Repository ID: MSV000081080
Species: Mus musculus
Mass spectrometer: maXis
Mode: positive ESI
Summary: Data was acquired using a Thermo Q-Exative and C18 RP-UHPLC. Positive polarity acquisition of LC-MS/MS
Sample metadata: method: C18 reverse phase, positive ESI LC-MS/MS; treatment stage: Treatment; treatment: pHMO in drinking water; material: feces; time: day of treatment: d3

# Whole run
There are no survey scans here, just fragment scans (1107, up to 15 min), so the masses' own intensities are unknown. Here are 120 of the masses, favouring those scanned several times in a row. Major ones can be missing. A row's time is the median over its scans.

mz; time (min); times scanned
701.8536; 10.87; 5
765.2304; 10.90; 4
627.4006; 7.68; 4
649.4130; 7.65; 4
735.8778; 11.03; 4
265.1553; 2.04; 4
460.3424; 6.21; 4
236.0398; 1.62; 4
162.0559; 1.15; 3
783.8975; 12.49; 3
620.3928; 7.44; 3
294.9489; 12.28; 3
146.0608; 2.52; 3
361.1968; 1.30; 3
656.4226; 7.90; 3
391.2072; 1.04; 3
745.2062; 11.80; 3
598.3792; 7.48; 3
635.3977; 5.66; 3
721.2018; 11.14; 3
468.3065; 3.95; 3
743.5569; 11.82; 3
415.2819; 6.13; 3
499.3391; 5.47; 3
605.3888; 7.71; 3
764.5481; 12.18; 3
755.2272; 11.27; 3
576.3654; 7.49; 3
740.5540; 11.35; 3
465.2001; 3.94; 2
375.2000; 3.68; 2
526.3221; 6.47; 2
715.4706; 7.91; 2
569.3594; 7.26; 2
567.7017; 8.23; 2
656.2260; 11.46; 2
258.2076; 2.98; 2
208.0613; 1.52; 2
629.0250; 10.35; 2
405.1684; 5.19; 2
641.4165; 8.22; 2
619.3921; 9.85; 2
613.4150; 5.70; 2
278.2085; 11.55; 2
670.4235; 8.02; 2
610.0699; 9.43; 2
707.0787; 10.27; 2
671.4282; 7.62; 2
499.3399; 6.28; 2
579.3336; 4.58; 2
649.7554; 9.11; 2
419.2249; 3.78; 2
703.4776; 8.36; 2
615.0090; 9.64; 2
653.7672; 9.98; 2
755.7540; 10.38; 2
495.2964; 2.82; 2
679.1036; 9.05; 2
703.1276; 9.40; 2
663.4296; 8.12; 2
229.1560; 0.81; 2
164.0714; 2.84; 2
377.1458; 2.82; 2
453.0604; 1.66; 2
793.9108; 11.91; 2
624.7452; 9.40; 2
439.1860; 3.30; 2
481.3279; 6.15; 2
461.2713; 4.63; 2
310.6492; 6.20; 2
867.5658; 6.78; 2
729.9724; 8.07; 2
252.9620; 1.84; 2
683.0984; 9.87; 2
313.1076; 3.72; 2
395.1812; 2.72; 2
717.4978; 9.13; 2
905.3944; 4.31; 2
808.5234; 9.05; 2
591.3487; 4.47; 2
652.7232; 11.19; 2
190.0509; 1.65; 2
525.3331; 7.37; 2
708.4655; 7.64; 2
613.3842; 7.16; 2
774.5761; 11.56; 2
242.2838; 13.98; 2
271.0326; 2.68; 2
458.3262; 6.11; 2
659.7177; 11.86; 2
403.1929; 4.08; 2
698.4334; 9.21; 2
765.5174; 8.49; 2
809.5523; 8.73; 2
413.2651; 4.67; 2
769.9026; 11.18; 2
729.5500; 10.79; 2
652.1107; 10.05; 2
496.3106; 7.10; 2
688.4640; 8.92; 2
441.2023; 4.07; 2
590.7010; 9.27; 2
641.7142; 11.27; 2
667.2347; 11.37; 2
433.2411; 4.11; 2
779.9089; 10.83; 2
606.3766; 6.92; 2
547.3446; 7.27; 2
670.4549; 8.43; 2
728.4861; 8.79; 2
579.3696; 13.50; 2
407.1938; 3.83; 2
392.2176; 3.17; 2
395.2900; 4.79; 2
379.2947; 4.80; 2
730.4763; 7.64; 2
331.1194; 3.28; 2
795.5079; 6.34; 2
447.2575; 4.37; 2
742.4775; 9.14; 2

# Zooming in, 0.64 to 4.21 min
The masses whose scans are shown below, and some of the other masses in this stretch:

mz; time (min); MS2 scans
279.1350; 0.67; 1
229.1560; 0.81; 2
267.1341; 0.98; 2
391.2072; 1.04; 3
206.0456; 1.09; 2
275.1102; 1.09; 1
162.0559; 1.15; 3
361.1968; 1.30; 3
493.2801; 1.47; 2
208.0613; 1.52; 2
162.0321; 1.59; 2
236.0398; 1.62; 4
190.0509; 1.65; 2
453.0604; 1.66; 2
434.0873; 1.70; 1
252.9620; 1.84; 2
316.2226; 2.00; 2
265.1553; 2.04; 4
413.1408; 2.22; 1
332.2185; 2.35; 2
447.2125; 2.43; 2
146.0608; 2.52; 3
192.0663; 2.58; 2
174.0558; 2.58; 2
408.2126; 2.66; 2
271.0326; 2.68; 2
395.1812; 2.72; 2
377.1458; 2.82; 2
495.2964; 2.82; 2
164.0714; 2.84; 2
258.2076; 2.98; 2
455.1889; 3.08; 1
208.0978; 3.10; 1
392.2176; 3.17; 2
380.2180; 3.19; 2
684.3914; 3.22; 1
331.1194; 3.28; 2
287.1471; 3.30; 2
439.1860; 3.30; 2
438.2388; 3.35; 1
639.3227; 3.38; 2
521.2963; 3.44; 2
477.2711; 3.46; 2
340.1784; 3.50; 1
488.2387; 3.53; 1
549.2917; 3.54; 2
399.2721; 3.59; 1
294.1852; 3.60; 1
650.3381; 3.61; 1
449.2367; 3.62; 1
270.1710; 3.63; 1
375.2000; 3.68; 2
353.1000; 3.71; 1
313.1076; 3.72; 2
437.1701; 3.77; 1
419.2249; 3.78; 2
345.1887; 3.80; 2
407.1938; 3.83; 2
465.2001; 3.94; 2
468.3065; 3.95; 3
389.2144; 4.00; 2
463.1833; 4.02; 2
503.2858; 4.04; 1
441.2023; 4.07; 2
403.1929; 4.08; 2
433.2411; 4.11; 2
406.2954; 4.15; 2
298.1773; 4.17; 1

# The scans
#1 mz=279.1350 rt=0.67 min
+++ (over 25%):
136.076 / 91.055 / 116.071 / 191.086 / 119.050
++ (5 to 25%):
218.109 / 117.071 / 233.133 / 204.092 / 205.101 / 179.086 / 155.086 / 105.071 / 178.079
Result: Likely formula C14H18N2O4 ([M+H]+, ion C14H19N2O4+). (p = 0.92). Likely class: Carboxylic acids and derivatives.
Peaks: m/z 155.086 C12H11+; m/z 136.076 C8H10NO+; m/z 119.050 C8H7O+; m/z 117.071 C9H9+; m/z 116.071 C5H10NO2+; m/z 105.071 C8H9+; m/z 91.055 C7H7+

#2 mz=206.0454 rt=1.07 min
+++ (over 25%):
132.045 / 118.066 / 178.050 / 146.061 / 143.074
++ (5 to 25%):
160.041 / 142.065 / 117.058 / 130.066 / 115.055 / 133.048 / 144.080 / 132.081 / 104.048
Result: Likely formula C10H7NO4 ([M+H]+, ion C10H8NO4+). (p = 0.98).
Peaks: m/z 178.050 C9H8NO3+ loss of CO; m/z 160.041 C9H6NO2+ loss of CH2O2; m/z 132.045 C8H6NO+ loss of C2H2O3; m/z 118.066 C8H8N+ loss of C2O4; m/z 115.055 C9H7+ loss of CHNO4
Structure candidates for C10H7NO4 [M+H]+, most likely first: xanthurenic acid, O=C(O)c1cc(O)c2cccc(O)c2n1, p=23%; 3-hydroxykynurenic acid, O=C(O)c1[nH]c2ccccc2c(=O)c1O, p=3%; something else, p=74%

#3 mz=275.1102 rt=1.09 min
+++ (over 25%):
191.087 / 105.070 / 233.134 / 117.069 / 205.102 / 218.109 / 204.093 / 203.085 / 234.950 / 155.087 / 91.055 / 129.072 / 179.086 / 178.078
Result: Small ions: 155.087 C12H11+, 91.055 C7H7+. Commonly read as 91.055 (benzyl or tropylium), though other structures fit.

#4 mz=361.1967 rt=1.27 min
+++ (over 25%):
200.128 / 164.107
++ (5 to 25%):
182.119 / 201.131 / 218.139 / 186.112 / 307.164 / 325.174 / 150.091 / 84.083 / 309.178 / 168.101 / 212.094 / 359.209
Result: Composition C16H29N2O7+; not identified further. (p = 0.93).
Peaks: m/z 325.174 C16H25N2O5+ loss of 2 H2O; m/z 218.139 C10H20NO4+; m/z 212.094 C10H14NO4+; m/z 200.128 C10H18NO3+; m/z 186.112 C9H16NO3+; m/z 182.119 C10H16NO2+; m/z 164.107 C10H14NO+; m/z 150.091 C9H12NO+

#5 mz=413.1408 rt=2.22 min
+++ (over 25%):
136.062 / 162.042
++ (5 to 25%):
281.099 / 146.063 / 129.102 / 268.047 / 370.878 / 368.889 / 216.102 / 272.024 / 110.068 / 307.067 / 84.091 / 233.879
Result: Tentatively N6-Threonylcarbamoyladenosine, CC(O)C(NC(=O)Nc1ncnc2c1ncn2C1OC(CO)C(O)C1O)C(=O)O (C15H20N6O8, [M+H]+). (p = 0.53). Likely class: Purine nucleosides.
Peaks: m/z 307.067 C12H11N4O6+; m/z 162.042 C6H4N5O+; m/z 136.062 C5H6N5+; m/z 129.102 C6H13N2O+
Structure candidates for C15H20N6O8 [M+H]+, most likely first: N6-Threonylcarbamoyladenosine, CC(O)C(NC(=O)Nc1ncnc2c1ncn2C1OC(CO)C(O)C1O)C(=O)O, p=53%; something else, p=47%

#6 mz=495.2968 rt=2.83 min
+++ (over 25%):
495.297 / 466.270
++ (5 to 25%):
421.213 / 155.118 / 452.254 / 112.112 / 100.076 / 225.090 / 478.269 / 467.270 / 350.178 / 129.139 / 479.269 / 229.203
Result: Likely formula C28H38N4O4 ([M+H]+, ion C28H39N4O4+). (p = 0.74). Likely class: Macrolactams.
Peaks: m/z 495.297 C28H39N4O4+ (precursor); m/z 479.269 C27H35N4O4+ loss of CH4; m/z 478.269 C28H36N3O4+ loss of NH3; m/z 467.270 C26H35N4O4+ loss of C2H4; m/z 466.270 C27H36N3O4+ loss of CH3N; m/z 452.254 C26H34N3O4+ loss of C2H5N; m/z 421.213 C25H29N2O4+ loss of C3H10N2; m/z 350.178 C22H24NO3+; m/z 229.203 C11H25N4O+; m/z 155.118 C8H15N2O+; m/z 129.139 C7H17N2+; m/z 112.112 C7H14N+; m/z 100.076 C5H10NO+
Structure candidates for C28H38N4O4 [M+H]+, most likely first: O=C1CC2NCCCNCCCCN(CCCN1)C(=O)CCc1ccc(O)c(c1)Oc1ccc2cc1 (in silico), p=17%; something else, p=83%

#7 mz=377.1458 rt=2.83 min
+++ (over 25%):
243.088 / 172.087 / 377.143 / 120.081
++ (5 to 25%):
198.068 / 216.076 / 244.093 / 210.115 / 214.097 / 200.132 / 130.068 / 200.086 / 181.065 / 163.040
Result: Likely Riboflavin, Cc1cc2nc3c(=O)[nH]c(=O)nc-3n(CC(O)C(O)C(O)CO)c2cc1C (C17H20N4O6, [M+H]+). (p = 0.78). Likely class: Pteridines and derivatives.
Peaks: m/z 377.143 C17H21N4O6+ (precursor); m/z 216.076 C11H10N3O2+; m/z 214.097 C12H12N3O+; m/z 181.065 C13H9O+; m/z 172.087 C10H10N3+; m/z 163.040 C9H7O3+; m/z 120.081 C8H10N+
Structure candidates for C17H20N4O6 [M+H]+, most likely first: Riboflavin, Cc1cc2nc3c(=O)[nH]c(=O)nc-3n(CC(O)C(O)C(O)CO)c2cc1C, p=78%; Cc1cc2nc(-c3nnco3)c(=O)n(CC(O)C(O)C(O)CO)c2cc1C, p=6%; Cc1cc2nc3[nH]c(=O)n(CC(O)C(O)C(O)CO)c(=O)c3nc2cc1C, p=5%; Cc1cccc2c1nc1c(=O)n(C)c(=O)nc-1n2CC(O)C(O)C(O)CO, p=3%; something else, p=8%

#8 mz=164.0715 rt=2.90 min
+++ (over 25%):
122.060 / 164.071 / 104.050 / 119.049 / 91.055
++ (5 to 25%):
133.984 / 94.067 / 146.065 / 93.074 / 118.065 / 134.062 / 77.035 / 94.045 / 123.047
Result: Best ion formula, uncertain: C9H10NO2+.

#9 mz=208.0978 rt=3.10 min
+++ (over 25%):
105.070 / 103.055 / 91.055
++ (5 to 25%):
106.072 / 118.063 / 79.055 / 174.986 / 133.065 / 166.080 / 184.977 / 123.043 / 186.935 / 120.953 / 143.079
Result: Composition C11H14NO3+; not identified further. (p = 0.98).
Peaks: m/z 133.065 C9H9O+ loss of C2H5NO2; m/z 123.043 C7H7O2+ loss of C4H7NO; m/z 105.070 C8H9+; m/z 103.055 C8H7+; m/z 91.055 C7H7+; m/z 79.055 C6H7+

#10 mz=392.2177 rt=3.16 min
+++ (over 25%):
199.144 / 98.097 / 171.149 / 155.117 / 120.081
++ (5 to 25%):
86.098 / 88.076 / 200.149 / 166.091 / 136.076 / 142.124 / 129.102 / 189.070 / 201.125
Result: Best ion formula, uncertain: C20H30N3O5+. A better scan would help confirm this. (p = 0.78).
Peaks: m/z 201.125 C9H17N2O3+; m/z 199.144 C10H19N2O2+; m/z 189.070 C15H9+; m/z 171.149 C9H19N2O+; m/z 155.117 C8H15N2O+; m/z 142.124 C8H16NO+; m/z 136.076 C8H10NO+; m/z 129.102 C6H13N2O+; m/z 120.081 C8H10N+; m/z 98.097 C6H12N+; m/z 88.076 C4H10NO+

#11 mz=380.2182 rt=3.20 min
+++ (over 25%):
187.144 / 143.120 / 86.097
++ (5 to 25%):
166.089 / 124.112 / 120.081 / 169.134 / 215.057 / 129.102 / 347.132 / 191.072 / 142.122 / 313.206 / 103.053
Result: Best ion formula, uncertain: C19H30N3O5+. (p = 0.54).
Peaks: m/z 191.072 C11H11O3+; m/z 187.144 C9H19N2O2+; m/z 169.134 C9H17N2O+; m/z 143.120 C7H15N2O+; m/z 142.122 C8H16NO+; m/z 129.102 C6H13N2O+; m/z 124.112 C8H14N+; m/z 120.081 C8H10N+; m/z 86.097 C5H12N+
Structure candidates for C19H29N3O5 [M+H]+, most likely first: Thr-Ile-Phe, CCC(C)C(NC(=O)C(N)C(C)O)C(=O)NC(Cc1ccccc1)C(=O)O, p=19%; Thr-Leu-Phe, CC(C)CC(NC(=O)C(N)C(C)O)C(=O)NC(Cc1ccccc1)C(=O)O, p=11%; Leu-Thr-Phe, CC(C)CC(N)C(=O)NC(C(=O)NC(Cc1ccccc1)C(=O)O)C(C)O, p=3%; something else, p=67%

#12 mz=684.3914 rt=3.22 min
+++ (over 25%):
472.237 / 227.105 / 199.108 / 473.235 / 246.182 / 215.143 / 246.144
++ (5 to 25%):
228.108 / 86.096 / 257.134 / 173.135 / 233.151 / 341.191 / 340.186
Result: Likely formula C31H53N7O10 ([M+H]+, ion C31H54N7O10+). A better scan would help confirm this. (p = 0.81).
Peaks: m/z 473.235 C19H33N6O8+; m/z 472.237 C15H34N7O10+; m/z 246.182 C11H24N3O3+; m/z 215.143 C15H19O+; m/z 199.108 C9H15N2O3+; m/z 86.096 C5H12N+

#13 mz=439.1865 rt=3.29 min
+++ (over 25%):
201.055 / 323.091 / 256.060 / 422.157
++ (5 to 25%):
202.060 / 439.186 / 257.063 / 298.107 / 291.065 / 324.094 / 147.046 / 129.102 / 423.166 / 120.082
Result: Likely formula C24H26N2O6 ([M+H]+, ion C24H27N2O6+). (p = 0.71).
Peaks: m/z 439.186 C24H27N2O6+ (precursor); m/z 323.091 C19H15O5+; m/z 298.107 C17H16NO4+; m/z 291.065 C18H11O4+; m/z 256.060 C14H10NO4+; m/z 201.055 C12H9O3+; m/z 147.046 C9H7O2+; m/z 129.102 C6H13N2O+; m/z 120.082 C8H10N+

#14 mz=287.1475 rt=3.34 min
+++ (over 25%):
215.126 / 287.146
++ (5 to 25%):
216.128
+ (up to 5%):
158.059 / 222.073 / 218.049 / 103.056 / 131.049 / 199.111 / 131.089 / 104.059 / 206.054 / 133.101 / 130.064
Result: Likely formula C12H24O6 ([M+Na]+, ion C12H24NaO6+). (p = 0.91). Likely class: Carboxylic acids and derivatives. A better scan would help confirm this.
Peaks: m/z 287.146 C12H24NaO6+ (precursor); m/z 215.126 C9H20NaO4+ loss of C3H4O2
Structure candidates for C12H24O6 [M+Na]+, most likely first: 3-[2-[2-(2-propoxyethoxy)ethoxy]ethoxy]propanoic acid, CCCOCCOCCOCCOCCC(=O)O, p=24%; CC(O)COC(C)COC(C)COC(C)C(=O)O (in silico), p=5%; something else, p=71%

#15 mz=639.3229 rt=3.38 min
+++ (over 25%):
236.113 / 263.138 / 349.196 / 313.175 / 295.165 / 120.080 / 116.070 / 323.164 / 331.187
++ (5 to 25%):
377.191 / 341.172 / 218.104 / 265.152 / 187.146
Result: Likely formula C30H46N4O11 ([M+H]+, ion C30H47N4O11+). (p = 0.88). Likely class: Carboxylic acids and derivatives.
Peaks: m/z 341.172 C16H25N2O6+; m/z 331.187 C15H27N2O6+; m/z 323.164 C21H23O3+; m/z 265.152 C9H21N4O5+; m/z 236.113 C9H18NO6+; m/z 218.104 C9H16NO5+; m/z 120.080 C8H10N+; m/z 116.070 C5H10NO2+
Structure candidates for C30H46N4O11 [M+H]+, most likely first: CC(C)CC(NC(=O)C(NCC(=O)C(O)C(O)C(O)CO)C(C)O)C(=O)NC(Cc1ccccc1)C(=O)N1CCCC1C(=O)O (in silico), p=9%; CCC(C)C(NC(=O)C(NCC(=O)C(O)C(O)C(O)CO)C(C)O)C(=O)NC(Cc1ccccc1)C(=O)N1CCCC1C(=O)O (in silico), p=9%; something else, p=82%

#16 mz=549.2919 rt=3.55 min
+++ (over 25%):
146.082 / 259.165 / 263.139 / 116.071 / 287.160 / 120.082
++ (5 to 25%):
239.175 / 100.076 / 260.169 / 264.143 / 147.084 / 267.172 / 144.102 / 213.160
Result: Best ion formula, uncertain: C27H41N4O8+. (p = 0.63).
Peaks: m/z 287.160 C13H23N2O5+; m/z 267.172 C14H23N2O3+; m/z 263.139 C14H19N2O3+; m/z 259.165 C12H23N2O4+; m/z 239.175 C13H23N2O2+; m/z 213.160 C11H21N2O2+; m/z 146.082 C6H12NO3+; m/z 144.102 C7H14NO2+; m/z 120.082 C8H10N+; m/z 116.071 C5H10NO2+; m/z 100.076 C5H10NO+

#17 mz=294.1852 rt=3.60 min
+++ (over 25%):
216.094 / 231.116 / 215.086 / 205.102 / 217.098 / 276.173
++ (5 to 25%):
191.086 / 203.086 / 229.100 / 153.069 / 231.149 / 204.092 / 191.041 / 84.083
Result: Likely formula C20H23NO ([M+H]+, ion C20H24NO+). (p = 0.95). Likely class: Dibenzocycloheptenes.
Peaks: m/z 276.173 C20H22N+ loss of H2O; m/z 231.116 C18H15+; m/z 205.102 C16H13+ loss of C4H11NO; m/z 191.086 C15H11+
Structure candidates for C20H23NO [M+H]+, most likely first: E-10-Hydroxyamitriptyline, CN(C)CCC=C1c2ccccc2CC(O)c2ccccc21, p=47%; CN(C)CCCC1(O)C=c2ccccc2=Cc2ccccc21, p=9%; CN(C)CCCC1(O)c2ccccc2C=Cc2ccccc21, p=5%; something else, p=39%

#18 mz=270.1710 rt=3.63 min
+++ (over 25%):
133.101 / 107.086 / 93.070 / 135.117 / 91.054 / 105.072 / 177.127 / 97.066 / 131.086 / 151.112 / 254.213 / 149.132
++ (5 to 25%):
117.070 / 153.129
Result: Composition C14H24NO4+; not identified further. (p = 0.99). Likely class: Carboxylic acids and derivatives.
Peaks: m/z 177.127 C12H17O+ loss of C2H7NO3; m/z 153.129 C10H17O+; m/z 151.112 C10H15O+; m/z 149.132 C11H17+; m/z 135.117 C10H15+; m/z 133.101 C10H13+; m/z 131.086 C10H11+; m/z 117.070 C9H9+; m/z 107.086 C8H11+; m/z 97.066 C6H9O+; m/z 93.070 C7H9+; m/z 91.054 C7H7+

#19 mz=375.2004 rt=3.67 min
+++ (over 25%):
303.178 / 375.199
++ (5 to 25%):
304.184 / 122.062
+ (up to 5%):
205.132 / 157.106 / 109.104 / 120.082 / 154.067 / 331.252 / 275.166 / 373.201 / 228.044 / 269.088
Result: Likely formula C16H32O8 ([M+Na]+, ion C16H32NaO8+). (p = 0.91). Likely class: Carboxylic acids and derivatives. A better scan would help confirm this.
Peaks: m/z 375.199 C16H32NaO8+ (precursor); m/z 303.178 C13H28NaO6+ loss of C3H4O2
Structure candidates for C16H32O8 [M+Na]+, most likely first: CCCOCCOCCOCCOCCOCCOCCC(=O)O, p=9%; CC(C)OCCOCCOCCOCCOCCOCCC(=O)O, p=4%; something else, p=87%

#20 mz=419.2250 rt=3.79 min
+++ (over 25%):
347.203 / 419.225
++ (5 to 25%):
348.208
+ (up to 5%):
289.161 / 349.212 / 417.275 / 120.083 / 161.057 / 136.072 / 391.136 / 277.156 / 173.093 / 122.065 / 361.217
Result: Likely formula C18H36O9 ([M+Na]+, ion C18H36NaO9+). (p = 0.85). Likely class: Carboxylic acids and derivatives.
Peaks: m/z 419.225 C18H36NaO9+ (precursor); m/z 347.203 C15H32NaO7+ loss of C3H4O2
Structure candidates for C18H36O9 [M+Na]+, most likely first: CCCOCCOCCOCCOCCOCCOCCOCCC(=O)O, p=6%; O=C(O)CCOCCCOCCCOCCCOCCCOCC(O)CO (in silico), p=4%; CC(C)OCCOCCOCCOCCOCCOCCOCCC(=O)O, p=4%; COCCOCCOCCOCCOCCCOCCCOCCC(=O)O (in silico), p=3%; something else, p=83%

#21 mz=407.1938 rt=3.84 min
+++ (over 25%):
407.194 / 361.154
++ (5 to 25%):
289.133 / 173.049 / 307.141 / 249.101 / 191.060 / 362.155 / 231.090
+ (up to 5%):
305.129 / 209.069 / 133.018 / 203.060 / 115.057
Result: Best ion formula, uncertain: C22H28N2NaO4+. A better scan would help confirm this. (p = 0.76).
Peaks: m/z 407.194 C22H28N2NaO4+ (precursor); m/z 361.154 C20H22N2NaO3+ loss of C2H6O; m/z 307.141 C17H20N2NaO2+; m/z 231.090 C14H12N2Na+; m/z 209.069 C11H10N2NaO+; m/z 191.060 C13H7N2+

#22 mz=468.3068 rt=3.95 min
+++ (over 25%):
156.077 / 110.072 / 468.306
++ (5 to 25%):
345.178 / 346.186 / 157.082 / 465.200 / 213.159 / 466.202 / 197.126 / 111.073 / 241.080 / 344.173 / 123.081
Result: Best ion formula, uncertain: C24H42N3O6+. (p = 0.76). Likely class: Carboxylic acids and derivatives.
Peaks: m/z 468.306 C24H42N3O6+ (precursor); m/z 213.159 C11H21N2O2+; m/z 156.077 C6H10N3O2+; m/z 123.081 C8H11O+; m/z 110.072 C5H8N3+
Structure candidates for C24H41N3O6 [M+H]+, most likely first: CCCCCCCCC1OOC(CCCCCCCC(=O)NC(Cc2cnc[nH]2)C(=O)O)O1 (in silico), p=11%; something else, p=89%

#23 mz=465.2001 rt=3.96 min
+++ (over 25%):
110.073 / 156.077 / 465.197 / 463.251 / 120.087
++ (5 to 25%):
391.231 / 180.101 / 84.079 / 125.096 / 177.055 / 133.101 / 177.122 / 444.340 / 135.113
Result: Likely formula C24H30N2O6 ([M+Na]+, ion C24H30N2NaO6+). This ion alone may not settle the call. (p = 0.73).
Peaks: m/z 465.197 C24H30N2NaO6+ (precursor); m/z 177.122 C7H17N2O3+; m/z 177.055 C10H9O3+; m/z 133.101 C10H13+; m/z 125.096 C8H13O+

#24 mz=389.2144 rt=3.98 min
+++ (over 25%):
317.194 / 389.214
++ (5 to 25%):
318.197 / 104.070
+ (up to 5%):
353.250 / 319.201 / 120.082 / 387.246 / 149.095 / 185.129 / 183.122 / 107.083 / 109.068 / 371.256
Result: Best ion formula, uncertain: C17H34NaO8+. (p = 0.80).
Peaks: m/z 389.214 C17H34NaO8+ (precursor); m/z 317.194 C14H30NaO6+ loss of C3H4O2
Structure candidates for C17H34O8 [M+Na]+, most likely first: CCCCOCCOCCOCCOCCOCCOCCC(=O)O, p=37%; something else, p=63%

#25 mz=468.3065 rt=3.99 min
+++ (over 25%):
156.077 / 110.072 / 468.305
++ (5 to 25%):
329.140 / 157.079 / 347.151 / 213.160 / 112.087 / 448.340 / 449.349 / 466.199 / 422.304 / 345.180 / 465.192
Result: Best ion formula, uncertain: C24H42N3O6+. (p = 0.53). Likely class: Carboxylic acids and derivatives.
Peaks: m/z 468.305 C24H42N3O6+ (precursor); m/z 422.304 C23H40N3O4+ loss of CH2O2; m/z 213.160 C11H21N2O2+; m/z 156.077 C6H10N3O2+; m/z 112.087 C5H10N3+; m/z 110.072 C5H8N3+
Structure candidates for C24H41N3O6 [M+H]+, most likely first: CCCCCCCCC1OOC(CCCCCCCC(=O)NC(Cc2cnc[nH]2)C(=O)O)O1 (in silico), p=10%; something else, p=90%

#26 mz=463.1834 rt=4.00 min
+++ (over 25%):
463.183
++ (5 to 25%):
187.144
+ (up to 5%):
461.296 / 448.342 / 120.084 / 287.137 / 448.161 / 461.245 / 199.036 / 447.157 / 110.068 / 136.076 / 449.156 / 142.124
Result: Likely Diferuloyl putrescine, COc1cc(C=CC(=O)NCCCCNC(=O)C=Cc2ccc(O)c(OC)c2)ccc1O or a close isomer (C24H28N2O6, [M+Na]+). This ion alone may not settle the call. (p = 0.71).
Peaks: m/z 463.183 C24H28N2NaO6+ (precursor); m/z 447.157 C23H24N2NaO6+ loss of CH4; m/z 287.137 C14H20N2NaO3+; m/z 187.144 C9H19N2O2+; m/z 142.124 C8H16NO+; m/z 136.076 C8H10NO+

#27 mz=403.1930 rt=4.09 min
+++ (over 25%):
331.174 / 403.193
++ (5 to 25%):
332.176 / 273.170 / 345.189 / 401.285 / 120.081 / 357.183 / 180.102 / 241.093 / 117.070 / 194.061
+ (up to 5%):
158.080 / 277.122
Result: Likely formula C17H32O9 ([M+Na]+, ion C17H32NaO9+). A better scan would help confirm this. (p = 0.76).
Peaks: m/z 403.193 C17H32NaO9+ (precursor); m/z 241.093 C8H17O8+; m/z 117.070 C9H9+
Structure candidates for C17H32O9 [M+Na]+, most likely first: C=CCOCCOCCOCCOCCOCCOCCOCC(=O)O, p=15%; C=COCCOCCOCCOCCOCCOCCOCCC(=O)O, p=9%; C=CC(=O)OCCOCCOCCOCCOCCOCCOCCO, p=3%; something else, p=73%

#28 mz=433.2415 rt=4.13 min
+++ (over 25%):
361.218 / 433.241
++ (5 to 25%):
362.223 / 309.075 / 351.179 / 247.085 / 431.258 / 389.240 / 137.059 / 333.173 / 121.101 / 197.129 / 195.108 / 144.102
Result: Best ion formula, uncertain: C19H38NaO9+. A better scan would help confirm this. (p = 0.84).
Peaks: m/z 433.241 C19H38NaO9+ (precursor); m/z 361.218 C16H34NaO7+ loss of C3H4O2; m/z 137.059 C6H10NaO2+; m/z 121.101 C9H13+
Structure candidates for C19H38O9 [M+Na]+, most likely first: CCCCOCCOCCOCCOCCOCCOCCOCCC(=O)O, p=16%; something else, p=84%

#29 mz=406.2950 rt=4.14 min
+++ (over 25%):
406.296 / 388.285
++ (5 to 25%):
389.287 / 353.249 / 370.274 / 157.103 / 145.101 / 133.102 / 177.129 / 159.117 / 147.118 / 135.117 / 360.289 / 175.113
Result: Composition C24H40NO4+; not identified further. (p = 1.00). Likely class: Steroids and steroid derivatives.
Peaks: m/z 406.296 C24H40NO4+ (precursor); m/z 388.285 C24H38NO3+ loss of H2O; m/z 370.274 C24H36NO2+ loss of 2 H2O; m/z 360.289 C23H38NO2+ loss of CH2O2; m/z 353.249 C24H33O2+ loss of 2 H2O + NH3; m/z 177.129 C12H17O+; m/z 175.113 C12H15O+; m/z 159.117 C12H15+; m/z 147.118 C11H15+; m/z 145.101 C11H13+; m/z 135.117 C10H15+; m/z 133.102 C10H13+

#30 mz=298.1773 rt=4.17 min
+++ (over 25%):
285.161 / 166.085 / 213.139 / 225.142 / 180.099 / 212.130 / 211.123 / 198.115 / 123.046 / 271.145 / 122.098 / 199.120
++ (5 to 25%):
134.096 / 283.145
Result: Small ions: 122.098 C8H12N+.

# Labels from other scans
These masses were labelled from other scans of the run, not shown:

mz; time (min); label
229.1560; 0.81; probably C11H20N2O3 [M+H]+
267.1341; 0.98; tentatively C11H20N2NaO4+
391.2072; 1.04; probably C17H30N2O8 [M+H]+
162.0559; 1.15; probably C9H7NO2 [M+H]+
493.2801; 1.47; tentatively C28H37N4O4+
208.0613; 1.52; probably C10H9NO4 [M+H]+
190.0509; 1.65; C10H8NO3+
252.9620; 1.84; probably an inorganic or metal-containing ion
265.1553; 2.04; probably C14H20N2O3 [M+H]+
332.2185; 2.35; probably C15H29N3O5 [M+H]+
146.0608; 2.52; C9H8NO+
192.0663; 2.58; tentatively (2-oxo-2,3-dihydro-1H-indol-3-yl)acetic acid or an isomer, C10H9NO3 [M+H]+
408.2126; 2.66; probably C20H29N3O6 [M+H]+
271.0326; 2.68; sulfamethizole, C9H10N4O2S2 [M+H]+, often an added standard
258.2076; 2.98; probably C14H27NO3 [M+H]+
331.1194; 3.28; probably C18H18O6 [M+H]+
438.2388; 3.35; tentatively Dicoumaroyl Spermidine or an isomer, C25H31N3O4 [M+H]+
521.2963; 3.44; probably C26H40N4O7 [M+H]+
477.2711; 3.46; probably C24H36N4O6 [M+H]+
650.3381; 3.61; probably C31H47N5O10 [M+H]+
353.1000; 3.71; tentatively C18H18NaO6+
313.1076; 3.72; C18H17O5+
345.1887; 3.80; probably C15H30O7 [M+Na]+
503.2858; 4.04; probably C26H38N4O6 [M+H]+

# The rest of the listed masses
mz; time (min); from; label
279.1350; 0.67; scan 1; probably C14H18N2O4 [M+H]+
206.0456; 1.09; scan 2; probably C10H7NO4 [M+H]+
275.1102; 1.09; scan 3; no label
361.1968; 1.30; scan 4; C16H29N2O7+
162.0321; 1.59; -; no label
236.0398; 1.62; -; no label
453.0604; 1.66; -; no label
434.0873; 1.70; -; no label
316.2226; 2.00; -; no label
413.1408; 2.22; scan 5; tentatively N6-Threonylcarbamoyladenosine, C15H20N6O8 [M+H]+
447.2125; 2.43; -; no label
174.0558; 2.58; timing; probably [M+H-H2O]+ of the molecule that gives 192.0663 (tentatively (2-oxo-2,3-dihydro-1H-indol-3-yl)acetic acid or an isomer)
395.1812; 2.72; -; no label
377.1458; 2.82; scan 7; likely Riboflavin, C17H20N4O6 [M+H]+
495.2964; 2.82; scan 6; probably C28H38N4O4 [M+H]+
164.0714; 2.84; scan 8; tentatively C9H10NO2+
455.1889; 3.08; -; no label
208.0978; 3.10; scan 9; C11H14NO3+
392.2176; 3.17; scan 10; tentatively C20H30N3O5+
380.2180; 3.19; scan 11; tentatively C19H30N3O5+
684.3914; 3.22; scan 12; probably C31H53N7O10 [M+H]+
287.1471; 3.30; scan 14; probably C12H24O6 [M+Na]+
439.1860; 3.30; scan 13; probably C24H26N2O6 [M+H]+
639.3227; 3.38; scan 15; probably C30H46N4O11 [M+H]+
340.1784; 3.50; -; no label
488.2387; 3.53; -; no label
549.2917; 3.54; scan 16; tentatively C27H41N4O8+
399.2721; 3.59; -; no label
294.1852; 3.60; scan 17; probably C20H23NO [M+H]+
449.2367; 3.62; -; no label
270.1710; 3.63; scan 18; C14H24NO4+
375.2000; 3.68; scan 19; probably C16H32O8 [M+Na]+
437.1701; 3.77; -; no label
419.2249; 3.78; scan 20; probably C18H36O9 [M+Na]+
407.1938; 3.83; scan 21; tentatively C22H28N2NaO4+
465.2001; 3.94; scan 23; probably C24H30N2O6 [M+Na]+
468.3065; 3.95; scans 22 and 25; tentatively C24H42N3O6+
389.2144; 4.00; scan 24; tentatively C17H34NaO8+
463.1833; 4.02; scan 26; likely Diferuloyl putrescine or an isomer, C24H28N2O6 [M+Na]+
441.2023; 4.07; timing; probably [M+H]+ of the molecule that gives 463.1833 (likely Diferuloyl putrescine or an isomer)
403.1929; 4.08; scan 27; probably C17H32O9 [M+Na]+
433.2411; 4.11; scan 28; tentatively C19H38NaO9+
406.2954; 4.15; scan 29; C24H40NO4+
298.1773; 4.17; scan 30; no label

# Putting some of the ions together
- At 2.58 min, 2 masses probably come from one molecule, tentatively (2-oxo-2,3-dihydro-1H-indol-3-yl)acetic acid or an isomer (C10H9NO3): 192.0663 [M+H]+ and 174.0558 [M+H-H2O]+.
- At 4.02 min, 2 masses probably come from one molecule, likely Diferuloyl putrescine or an isomer (C24H28N2O6): 463.1833 [M+Na]+ and 441.2023 [M+H]+.